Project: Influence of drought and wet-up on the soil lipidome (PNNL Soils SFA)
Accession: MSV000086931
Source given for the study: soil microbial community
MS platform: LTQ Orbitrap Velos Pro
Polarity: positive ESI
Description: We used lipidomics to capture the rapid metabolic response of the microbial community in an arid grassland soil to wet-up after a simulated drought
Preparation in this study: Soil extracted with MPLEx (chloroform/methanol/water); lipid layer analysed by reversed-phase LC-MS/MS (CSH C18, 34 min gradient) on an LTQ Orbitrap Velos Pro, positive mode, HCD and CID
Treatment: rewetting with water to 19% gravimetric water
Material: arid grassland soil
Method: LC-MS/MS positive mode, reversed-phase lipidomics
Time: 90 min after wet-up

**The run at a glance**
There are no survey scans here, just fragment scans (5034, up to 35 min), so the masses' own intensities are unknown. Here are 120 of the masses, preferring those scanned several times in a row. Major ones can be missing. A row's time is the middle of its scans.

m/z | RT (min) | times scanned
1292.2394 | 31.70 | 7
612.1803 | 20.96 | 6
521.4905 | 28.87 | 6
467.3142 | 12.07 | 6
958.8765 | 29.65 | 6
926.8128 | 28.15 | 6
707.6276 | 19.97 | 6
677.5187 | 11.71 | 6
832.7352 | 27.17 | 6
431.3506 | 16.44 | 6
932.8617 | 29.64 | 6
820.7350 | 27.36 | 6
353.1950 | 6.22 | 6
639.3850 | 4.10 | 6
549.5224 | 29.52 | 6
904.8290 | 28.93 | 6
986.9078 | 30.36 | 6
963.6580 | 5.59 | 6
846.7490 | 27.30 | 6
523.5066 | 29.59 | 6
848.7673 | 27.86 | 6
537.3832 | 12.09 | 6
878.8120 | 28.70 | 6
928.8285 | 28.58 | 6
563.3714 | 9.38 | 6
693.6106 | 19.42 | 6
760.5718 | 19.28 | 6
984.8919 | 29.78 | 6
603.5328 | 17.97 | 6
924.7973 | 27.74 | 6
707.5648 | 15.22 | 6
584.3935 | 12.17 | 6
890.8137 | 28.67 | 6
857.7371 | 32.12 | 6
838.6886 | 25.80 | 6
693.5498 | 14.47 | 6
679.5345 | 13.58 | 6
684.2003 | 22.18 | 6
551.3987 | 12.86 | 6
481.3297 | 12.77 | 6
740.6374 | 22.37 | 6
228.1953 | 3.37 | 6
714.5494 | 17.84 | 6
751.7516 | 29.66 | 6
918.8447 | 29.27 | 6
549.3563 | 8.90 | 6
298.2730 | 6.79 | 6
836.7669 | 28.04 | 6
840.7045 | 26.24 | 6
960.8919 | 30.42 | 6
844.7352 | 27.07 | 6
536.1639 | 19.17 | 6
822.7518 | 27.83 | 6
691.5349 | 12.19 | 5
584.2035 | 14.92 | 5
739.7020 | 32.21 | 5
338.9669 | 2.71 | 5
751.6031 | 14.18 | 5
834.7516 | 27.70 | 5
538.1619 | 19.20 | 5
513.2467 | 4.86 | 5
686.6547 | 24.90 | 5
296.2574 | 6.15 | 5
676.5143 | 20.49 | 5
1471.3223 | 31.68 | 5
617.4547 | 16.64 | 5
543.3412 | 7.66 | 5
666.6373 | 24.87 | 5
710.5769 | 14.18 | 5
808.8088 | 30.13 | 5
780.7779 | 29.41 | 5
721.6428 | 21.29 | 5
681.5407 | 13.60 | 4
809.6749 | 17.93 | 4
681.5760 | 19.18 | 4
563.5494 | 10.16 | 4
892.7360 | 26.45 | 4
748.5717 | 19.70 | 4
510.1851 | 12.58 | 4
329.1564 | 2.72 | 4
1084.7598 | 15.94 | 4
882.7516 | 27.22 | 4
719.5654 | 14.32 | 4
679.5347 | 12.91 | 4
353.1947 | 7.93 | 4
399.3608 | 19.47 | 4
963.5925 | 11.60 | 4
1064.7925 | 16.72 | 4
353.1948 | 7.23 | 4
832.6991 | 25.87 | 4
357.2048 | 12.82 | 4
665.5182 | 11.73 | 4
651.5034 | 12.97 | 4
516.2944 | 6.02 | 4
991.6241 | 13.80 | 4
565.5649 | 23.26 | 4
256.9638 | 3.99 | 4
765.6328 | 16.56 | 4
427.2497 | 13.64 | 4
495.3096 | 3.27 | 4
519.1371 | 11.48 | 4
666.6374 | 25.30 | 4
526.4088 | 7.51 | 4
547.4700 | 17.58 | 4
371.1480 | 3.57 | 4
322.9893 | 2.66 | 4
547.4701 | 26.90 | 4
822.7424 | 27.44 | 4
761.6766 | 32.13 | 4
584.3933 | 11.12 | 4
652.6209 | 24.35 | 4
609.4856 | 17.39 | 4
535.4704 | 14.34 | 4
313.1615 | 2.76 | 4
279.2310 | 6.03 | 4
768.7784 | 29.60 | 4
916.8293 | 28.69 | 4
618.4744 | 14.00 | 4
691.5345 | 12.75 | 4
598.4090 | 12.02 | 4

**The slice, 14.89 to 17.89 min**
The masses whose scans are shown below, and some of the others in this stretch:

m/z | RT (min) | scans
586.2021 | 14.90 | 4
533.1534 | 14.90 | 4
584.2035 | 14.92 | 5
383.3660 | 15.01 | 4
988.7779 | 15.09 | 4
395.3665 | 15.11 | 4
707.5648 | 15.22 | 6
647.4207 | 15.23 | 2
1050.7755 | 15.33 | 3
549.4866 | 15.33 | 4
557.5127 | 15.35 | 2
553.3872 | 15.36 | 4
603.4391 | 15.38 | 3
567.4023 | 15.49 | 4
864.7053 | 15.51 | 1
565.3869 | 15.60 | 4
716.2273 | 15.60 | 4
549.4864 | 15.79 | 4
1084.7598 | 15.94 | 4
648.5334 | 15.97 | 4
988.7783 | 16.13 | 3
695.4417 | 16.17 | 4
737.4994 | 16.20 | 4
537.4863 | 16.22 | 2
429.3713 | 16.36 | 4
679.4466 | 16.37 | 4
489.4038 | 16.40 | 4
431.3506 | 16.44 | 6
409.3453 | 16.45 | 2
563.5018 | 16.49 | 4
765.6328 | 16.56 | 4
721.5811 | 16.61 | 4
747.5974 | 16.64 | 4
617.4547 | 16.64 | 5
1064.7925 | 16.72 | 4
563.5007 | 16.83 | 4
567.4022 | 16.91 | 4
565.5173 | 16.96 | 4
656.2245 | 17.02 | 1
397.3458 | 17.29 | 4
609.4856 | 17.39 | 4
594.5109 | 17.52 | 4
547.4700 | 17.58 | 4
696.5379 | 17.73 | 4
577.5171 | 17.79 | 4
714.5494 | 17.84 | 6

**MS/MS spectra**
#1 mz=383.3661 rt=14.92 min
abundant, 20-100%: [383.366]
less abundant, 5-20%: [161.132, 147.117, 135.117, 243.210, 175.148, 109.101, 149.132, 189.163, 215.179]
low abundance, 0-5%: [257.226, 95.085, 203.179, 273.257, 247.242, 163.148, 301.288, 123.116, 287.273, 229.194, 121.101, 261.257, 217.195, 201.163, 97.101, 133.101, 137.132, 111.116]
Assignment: Ion formula C28H47+; adduct and structure open. (p = 1.00). Likely class: Steroids and steroid derivatives.
Annotated peaks: 383.366 precursor | 301.288 C22H37+ (C6H10 lost) | 287.273 C21H35+ (C7H12 lost) | 273.257 C20H33+ | 261.257 C19H33+ | 257.226 C19H29+ | 247.242 C18H31+ | 243.210 C18H27+ | 229.194 C17H25+ | 217.195 C16H25+ | 215.179 C16H23+ | 203.179 C15H23+ | 201.163 C15H21+ | 189.163 C14H21+ | 175.148 C13H19+ | 163.148 C12H19+ | 161.132 C12H17+ | 149.132 C11H17+ | 147.117 C11H15+ | 137.132 C10H17+ | 135.117 C10H15+ | 133.101 C10H13+ | 123.116 C9H15+ | 121.101 C9H13+ | 111.116 C8H15+ | 109.101 C8H13+ | 97.101 C7H13+ | 95.085 C7H11+

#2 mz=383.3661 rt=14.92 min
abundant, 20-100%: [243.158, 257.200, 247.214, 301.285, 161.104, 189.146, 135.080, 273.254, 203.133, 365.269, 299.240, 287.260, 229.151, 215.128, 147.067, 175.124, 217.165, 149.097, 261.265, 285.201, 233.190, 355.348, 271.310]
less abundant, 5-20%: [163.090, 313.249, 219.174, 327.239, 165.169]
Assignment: Ion formula C28H47+; adduct and structure open. This scan alone may not settle the call. Much of the strong signal is not assigned to this ion.

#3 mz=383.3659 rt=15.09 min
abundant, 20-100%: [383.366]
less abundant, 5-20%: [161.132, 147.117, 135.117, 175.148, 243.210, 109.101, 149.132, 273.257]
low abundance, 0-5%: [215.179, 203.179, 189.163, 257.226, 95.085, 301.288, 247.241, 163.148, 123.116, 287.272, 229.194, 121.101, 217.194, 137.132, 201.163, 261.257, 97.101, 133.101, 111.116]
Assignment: Ion formula C28H47+; adduct and structure open. (p = 1.00). Likely class: Steroids and steroid derivatives.
Annotated peaks: 383.366 precursor | 301.288 C22H37+ (C6H10 lost) | 287.272 C21H35+ (C7H12 lost) | 273.257 C20H33+ | 261.257 C19H33+ | 257.226 C19H29+ | 247.241 C18H31+ | 243.210 C18H27+ | 229.194 C17H25+ | 217.194 C16H25+ | 215.179 C16H23+ | 203.179 C15H23+ | 201.163 C15H21+ | 189.163 C14H21+ | 175.148 C13H19+ | 163.148 C12H19+ | 161.132 C12H17+ | 149.132 C11H17+ | 147.117 C11H15+ | 137.132 C10H17+ | 135.117 C10H15+ | 133.101 C10H13+ | 123.116 C9H15+ | 121.101 C9H13+ | 111.116 C8H15+ | 109.101 C8H13+ | 97.101 C7H13+ | 95.085 C7H11+

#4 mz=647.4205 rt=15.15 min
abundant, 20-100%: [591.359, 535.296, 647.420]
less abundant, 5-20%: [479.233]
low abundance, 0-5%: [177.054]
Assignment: Candidate ion formulas, none certain: C30H63O14+ 0.52. Top candidate: [M+H]+ of C30H62O14. Under C30H63O14+: peaks explained: 591.359 C26H55O14+, 535.296 C22H47O14+, 479.233 C18H39O14+. Precursor loses C4H8 to 591.359.

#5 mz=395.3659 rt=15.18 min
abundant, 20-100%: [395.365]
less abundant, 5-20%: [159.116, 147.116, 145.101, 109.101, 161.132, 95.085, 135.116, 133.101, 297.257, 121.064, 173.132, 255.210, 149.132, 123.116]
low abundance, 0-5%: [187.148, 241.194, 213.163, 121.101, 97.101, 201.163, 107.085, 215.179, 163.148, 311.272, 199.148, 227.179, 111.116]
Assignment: Ion formula probably C29H47+. (p = 0.88). Likely class: Steroids and steroid derivatives.
Structure candidates, most likely first: Ikshusterol, CCC(CCC(C)C1CCC2C3C(O)C=C4CC(O)CCC4(C)C3CCC12C)C(C)C as [M+H-2H2O]+, p=19% | Stigmast-4-ene-3,6-diol, CCC(CCC(C)C1CCC2C3CC(O)C4=CC(O)CCC4(C)C3CCC12C)C(C)C as [M+H-2H2O]+, p=4% | CCC(CCC(C)C1CCC2C3C=CC4=CC=CCC4(C)C3CCC12C)C(C)C as [M+H]+, p=4% | something else, p=73%
Annotated peaks: 395.365 precursor | 311.272 C23H35+ (C6H12 lost) | 297.257 C22H33+ (C7H14 lost) | 255.210 C19H27+ | 241.194 C18H25+ | 227.179 C17H23+ | 215.179 C16H23+ | 213.163 C16H21+ | 201.163 C15H21+ | 199.148 C15H19+ | 187.148 C14H19+ | 173.132 C13H17+ | 163.148 C12H19+ | 161.132 C12H17+ | 159.116 C12H15+ | 149.132 C11H17+ | 147.116 C11H15+ | 145.101 C11H13+ | 135.116 C10H15+ | 133.101 C10H13+ | 123.116 C9H15+ | 121.101 C9H13+ | 111.116 C8H15+ | 109.101 C8H13+ | 107.085 C8H11+ | 97.101 C7H13+ | 95.085 C7H11+

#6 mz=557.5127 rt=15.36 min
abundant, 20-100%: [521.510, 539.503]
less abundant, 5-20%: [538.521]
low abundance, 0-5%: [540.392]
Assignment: Ion formula probably C34H69O5+.

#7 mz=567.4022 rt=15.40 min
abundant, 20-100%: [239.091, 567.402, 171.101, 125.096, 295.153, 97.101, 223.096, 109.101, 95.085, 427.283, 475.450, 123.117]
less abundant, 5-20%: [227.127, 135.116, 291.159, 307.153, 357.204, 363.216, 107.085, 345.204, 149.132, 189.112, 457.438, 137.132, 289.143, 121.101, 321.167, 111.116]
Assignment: Likely formula C36H54O5 ([M+H]+, ion C36H55O5+). (p = 0.78). Likely class: Prenol lipids.
Annotated peaks: 567.402 precursor | 427.283 C27H39O4+ | 363.216 C21H31O5+ | 357.204 C22H29O4+ | 345.204 C21H29O4+ | 321.167 C18H25O5+ | 307.153 C17H23O5+ | 295.153 C16H23O5+ | 291.159 C17H23O4+ | 289.143 C17H21O4+ | 239.091 C12H15O5+ | 227.127 C12H19O4+ | 223.096 C12H15O4+ | 189.112 C9H17O4+ | 171.101 C9H15O3+ | 149.132 C11H17+ | 137.132 C10H17+ | 135.116 C10H15+ | 125.096 C8H13O+ | 123.117 C9H15+ | 121.101 C9H13+ | 111.116 C8H15+ | 109.101 C8H13+ | 107.085 C8H11+ | 97.101 C7H13+ | 95.085 C7H11+

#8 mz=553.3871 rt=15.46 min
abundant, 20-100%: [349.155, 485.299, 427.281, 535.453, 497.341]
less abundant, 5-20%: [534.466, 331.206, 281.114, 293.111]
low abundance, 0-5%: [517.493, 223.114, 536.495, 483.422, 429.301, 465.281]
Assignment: Ion formula probably C35H53O5+. This scan alone may not settle the call. Much of the strong signal is not assigned to this ion.

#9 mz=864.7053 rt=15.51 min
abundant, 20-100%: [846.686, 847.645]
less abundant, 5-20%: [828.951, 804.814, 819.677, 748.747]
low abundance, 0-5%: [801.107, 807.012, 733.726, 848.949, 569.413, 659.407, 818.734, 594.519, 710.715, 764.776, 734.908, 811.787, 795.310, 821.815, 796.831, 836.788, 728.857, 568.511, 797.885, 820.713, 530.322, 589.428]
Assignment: Ion formula probably C55H94NO6+.

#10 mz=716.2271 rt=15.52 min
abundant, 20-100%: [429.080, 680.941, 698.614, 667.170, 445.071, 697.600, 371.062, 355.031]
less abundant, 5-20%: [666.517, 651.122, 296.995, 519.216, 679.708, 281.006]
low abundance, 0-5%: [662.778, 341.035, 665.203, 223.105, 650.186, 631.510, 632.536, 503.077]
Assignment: Likely siloxane background ion. This scan alone may not settle the call. (p = 0.93)

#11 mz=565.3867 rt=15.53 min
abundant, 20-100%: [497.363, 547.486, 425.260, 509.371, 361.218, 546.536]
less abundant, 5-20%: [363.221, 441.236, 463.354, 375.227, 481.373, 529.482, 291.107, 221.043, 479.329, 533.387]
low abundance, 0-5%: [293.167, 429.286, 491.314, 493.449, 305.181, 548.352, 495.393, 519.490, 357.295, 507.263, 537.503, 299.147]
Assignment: Ion formula probably C36H53O5+. This scan alone may not settle the call. Much of the strong signal is not assigned to this ion.

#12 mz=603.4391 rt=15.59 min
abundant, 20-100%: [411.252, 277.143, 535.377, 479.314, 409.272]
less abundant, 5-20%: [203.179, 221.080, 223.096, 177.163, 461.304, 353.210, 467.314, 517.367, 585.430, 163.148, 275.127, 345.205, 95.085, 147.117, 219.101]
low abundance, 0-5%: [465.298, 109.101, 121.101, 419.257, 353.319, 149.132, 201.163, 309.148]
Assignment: Ion formula probably C40H59O4+. (p = 0.51).
Annotated peaks: 585.430 C40H57O3+ (H2O lost) | 535.377 C35H51O4+ (C5H8 lost) | 517.367 C35H49O3+ (C5H10O lost) | 479.314 C31H43O4+ | 467.314 C30H43O4+ | 465.298 C30H41O4+ | 461.304 C31H41O3+ | 419.257 C28H35O3+ | 411.252 C26H35O4+ | 409.272 C27H37O3+ | 353.319 C26H41+ | 353.210 C23H29O3+ | 345.205 C21H29O4+ | 309.148 C20H21O3+ | 277.143 C16H21O4+ | 275.127 C16H19O4+ | 223.096 C12H15O4+ | 221.080 C12H13O4+ | 219.101 C13H15O3+ | 203.179 C15H23+ | 201.163 C15H21+ | 177.163 C13H21+ | 163.148 C12H19+ | 149.132 C11H17+ | 147.117 C11H15+ | 121.101 C9H13+ | 109.101 C8H13+ | 95.085 C7H11+

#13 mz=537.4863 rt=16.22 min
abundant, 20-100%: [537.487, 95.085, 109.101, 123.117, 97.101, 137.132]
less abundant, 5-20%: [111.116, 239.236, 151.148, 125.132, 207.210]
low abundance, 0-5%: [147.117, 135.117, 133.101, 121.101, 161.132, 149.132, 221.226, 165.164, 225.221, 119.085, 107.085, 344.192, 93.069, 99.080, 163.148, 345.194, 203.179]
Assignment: Ion formula C34H65O4+; adduct and structure open. (p = 0.98). Likely class: Glycerolipids.
Annotated peaks: 537.487 precursor | 239.236 C16H31O+ | 221.226 C16H29+ | 207.210 C15H27+ | 165.164 C12H21+ | 161.132 C12H17+ | 151.148 C11H19+ | 149.132 C11H17+ | 147.117 C11H15+ | 137.132 C10H17+ | 135.117 C10H15+ | 133.101 C10H13+ | 125.132 C9H17+ | 123.117 C9H15+ | 121.101 C9H13+ | 111.116 C8H15+ | 109.101 C8H13+ | 97.101 C7H13+ | 95.085 C7H11+

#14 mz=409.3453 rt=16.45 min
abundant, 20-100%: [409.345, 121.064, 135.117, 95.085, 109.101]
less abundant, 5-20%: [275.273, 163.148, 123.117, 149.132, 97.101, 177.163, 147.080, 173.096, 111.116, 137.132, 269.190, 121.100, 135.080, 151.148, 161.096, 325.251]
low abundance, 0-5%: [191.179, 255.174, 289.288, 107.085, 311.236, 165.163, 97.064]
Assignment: Ion formula C29H45O+; adduct and structure open. (p = 0.98). Likely class: Steroids and steroid derivatives.
Annotated peaks: 409.345 precursor | 325.251 C23H33O+ (C6H12 lost) | 311.236 C22H31O+ (C7H14 lost) | 289.288 C21H37+ | 275.273 C20H35+ | 269.190 C19H25O+ | 255.174 C18H23O+ | 191.179 C14H23+ | 177.163 C13H21+ | 173.096 C12H13O+ | 165.163 C12H21+ | 163.148 C12H19+ | 161.096 C11H13O+ | 151.148 C11H19+ | 149.132 C11H17+ | 147.080 C10H11O+ | 137.132 C10H17+ | 135.117 C10H15+ | 135.080 C9H11O+ | 123.117 C9H15+ | 121.100 C9H13+ | 121.064 C8H9O+ | 111.116 C8H15+ | 109.101 C8H13+ | 107.085 C8H11+ | 97.101 C7H13+ | 97.064 C6H9O+ | 95.085 C7H11+

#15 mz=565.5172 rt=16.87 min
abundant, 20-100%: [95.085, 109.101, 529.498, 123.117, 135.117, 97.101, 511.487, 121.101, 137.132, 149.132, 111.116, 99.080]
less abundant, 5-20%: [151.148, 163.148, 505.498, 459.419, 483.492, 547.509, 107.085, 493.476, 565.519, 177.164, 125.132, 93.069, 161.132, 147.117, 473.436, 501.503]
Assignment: Ion formula C36H69O4+; adduct and structure open. (p = 1.00). Likely class: Fatty Acyls.
Annotated peaks: 565.519 precursor | 547.509 C36H67O3+ (H2O lost) | 529.498 C36H65O2+ (2 H2O lost) | 511.487 C36H63O+ (3 H2O lost) | 505.498 C34H65O2+ (C2H4O2 lost) | 501.503 C35H65O+ (CH2O2 + H2O lost) | 493.476 C36H61+ | 483.492 C35H63+ | 177.164 C13H21+ | 163.148 C12H19+ | 161.132 C12H17+ | 151.148 C11H19+ | 149.132 C11H17+ | 147.117 C11H15+ | 137.132 C10H17+ | 135.117 C10H15+ | 125.132 C9H17+ | 123.117 C9H15+ | 121.101 C9H13+ | 111.116 C8H15+ | 109.101 C8H13+ | 107.085 C8H11+ | 99.080 C6H11O+ | 97.101 C7H13+ | 95.085 C7H11+ | 93.069 C7H9+

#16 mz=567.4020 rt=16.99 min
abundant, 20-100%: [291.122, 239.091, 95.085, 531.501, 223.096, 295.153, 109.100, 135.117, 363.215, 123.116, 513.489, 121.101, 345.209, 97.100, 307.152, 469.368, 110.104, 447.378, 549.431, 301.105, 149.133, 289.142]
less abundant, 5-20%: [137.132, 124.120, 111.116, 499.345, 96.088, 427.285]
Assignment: Likely formula C36H54O5 ([M+H]+, ion C36H55O5+). (p = 0.91). Likely class: Prenol lipids.
Annotated peaks: 469.368 C31H49O3+ (C5H6O2 lost) | 427.285 C27H39O4+ | 363.215 C21H31O5+ | 307.152 C17H23O5+ | 301.105 C17H17O5+ | 295.153 C16H23O5+ | 291.122 C16H19O5+ | 289.142 C17H21O4+ | 239.091 C12H15O5+ | 223.096 C12H15O4+ | 149.133 C11H17+ | 137.132 C10H17+ | 135.117 C10H15+ | 123.116 C9H15+ | 121.101 C9H13+ | 111.116 C8H15+ | 109.100 C8H13+ | 97.100 C7H13+ | 95.085 C7H11+

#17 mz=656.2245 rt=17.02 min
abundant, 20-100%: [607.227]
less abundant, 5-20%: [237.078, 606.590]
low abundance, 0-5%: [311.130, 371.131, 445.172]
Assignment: Candidate ion formulas, none certain: C32H38N3O10S+ 0.12.

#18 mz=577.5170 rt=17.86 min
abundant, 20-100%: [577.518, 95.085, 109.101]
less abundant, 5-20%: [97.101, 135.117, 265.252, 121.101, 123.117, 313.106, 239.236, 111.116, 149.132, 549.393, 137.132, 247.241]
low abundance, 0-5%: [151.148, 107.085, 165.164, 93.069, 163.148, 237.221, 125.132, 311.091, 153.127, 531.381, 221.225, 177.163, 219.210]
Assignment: Ion formula C37H69O4+; adduct and structure open. (p = 1.00). Likely class: Glycerolipids.
Annotated peaks: 577.518 precursor | 265.252 C18H33O+ | 247.241 C18H31+ | 239.236 C16H31O+ | 237.221 C16H29O+ | 221.225 C16H29+ | 177.163 C13H21+ | 165.164 C12H21+ | 163.148 C12H19+ | 153.127 C10H17O+ | 151.148 C11H19+ | 149.132 C11H17+ | 137.132 C10H17+ | 135.117 C10H15+ | 125.132 C9H17+ | 123.117 C9H15+ | 121.101 C9H13+ | 111.116 C8H15+ | 109.101 C8H13+ | 107.085 C8H11+ | 97.101 C7H13+ | 95.085 C7H11+ | 93.069 C7H9+

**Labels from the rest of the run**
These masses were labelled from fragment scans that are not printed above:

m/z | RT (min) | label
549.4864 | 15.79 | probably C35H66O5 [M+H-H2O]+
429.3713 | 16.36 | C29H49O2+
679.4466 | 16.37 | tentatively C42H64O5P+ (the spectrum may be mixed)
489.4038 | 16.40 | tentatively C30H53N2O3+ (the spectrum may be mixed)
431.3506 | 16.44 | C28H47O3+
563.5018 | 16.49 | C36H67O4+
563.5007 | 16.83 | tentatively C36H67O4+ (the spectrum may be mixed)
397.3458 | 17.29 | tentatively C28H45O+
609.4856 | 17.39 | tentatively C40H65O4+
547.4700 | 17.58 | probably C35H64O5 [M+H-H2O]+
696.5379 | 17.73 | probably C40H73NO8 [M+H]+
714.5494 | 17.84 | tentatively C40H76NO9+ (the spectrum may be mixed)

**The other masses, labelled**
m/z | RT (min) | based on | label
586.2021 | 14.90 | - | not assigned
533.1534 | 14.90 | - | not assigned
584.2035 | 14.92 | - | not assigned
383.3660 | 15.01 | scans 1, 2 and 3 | C28H47+
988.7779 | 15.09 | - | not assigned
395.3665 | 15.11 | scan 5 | tentatively C29H47+
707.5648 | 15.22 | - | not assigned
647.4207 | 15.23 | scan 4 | not assigned
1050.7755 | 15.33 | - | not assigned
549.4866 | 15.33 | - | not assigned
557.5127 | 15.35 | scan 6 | tentatively C34H69O5+
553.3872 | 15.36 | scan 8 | tentatively C35H53O5+ (the spectrum may be mixed)
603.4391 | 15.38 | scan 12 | tentatively C40H59O4+
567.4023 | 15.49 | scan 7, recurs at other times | probably C36H54O5 [M+H]+ (perhaps background, or a peak's tail)
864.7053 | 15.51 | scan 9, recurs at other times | tentatively C55H94NO6+ (perhaps background, or a peak's tail)
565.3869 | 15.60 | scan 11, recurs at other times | tentatively C36H53O5+ (the spectrum may be mixed) (perhaps background, or a peak's tail)
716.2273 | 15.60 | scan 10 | probably a siloxane background ion
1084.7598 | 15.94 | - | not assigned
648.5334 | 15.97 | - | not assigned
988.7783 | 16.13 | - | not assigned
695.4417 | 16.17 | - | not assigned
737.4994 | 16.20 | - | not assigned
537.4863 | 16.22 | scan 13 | C34H65O4+
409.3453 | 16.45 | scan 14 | C29H45O+
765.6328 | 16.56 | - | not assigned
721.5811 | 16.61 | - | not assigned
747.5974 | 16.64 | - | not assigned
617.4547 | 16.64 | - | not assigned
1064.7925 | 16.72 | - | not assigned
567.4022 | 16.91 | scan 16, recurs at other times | probably C36H54O5 [M+H]+ (perhaps background, or a peak's tail)
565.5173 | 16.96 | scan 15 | C36H69O4+
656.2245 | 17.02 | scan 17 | not assigned
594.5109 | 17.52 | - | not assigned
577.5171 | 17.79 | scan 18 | C37H69O4+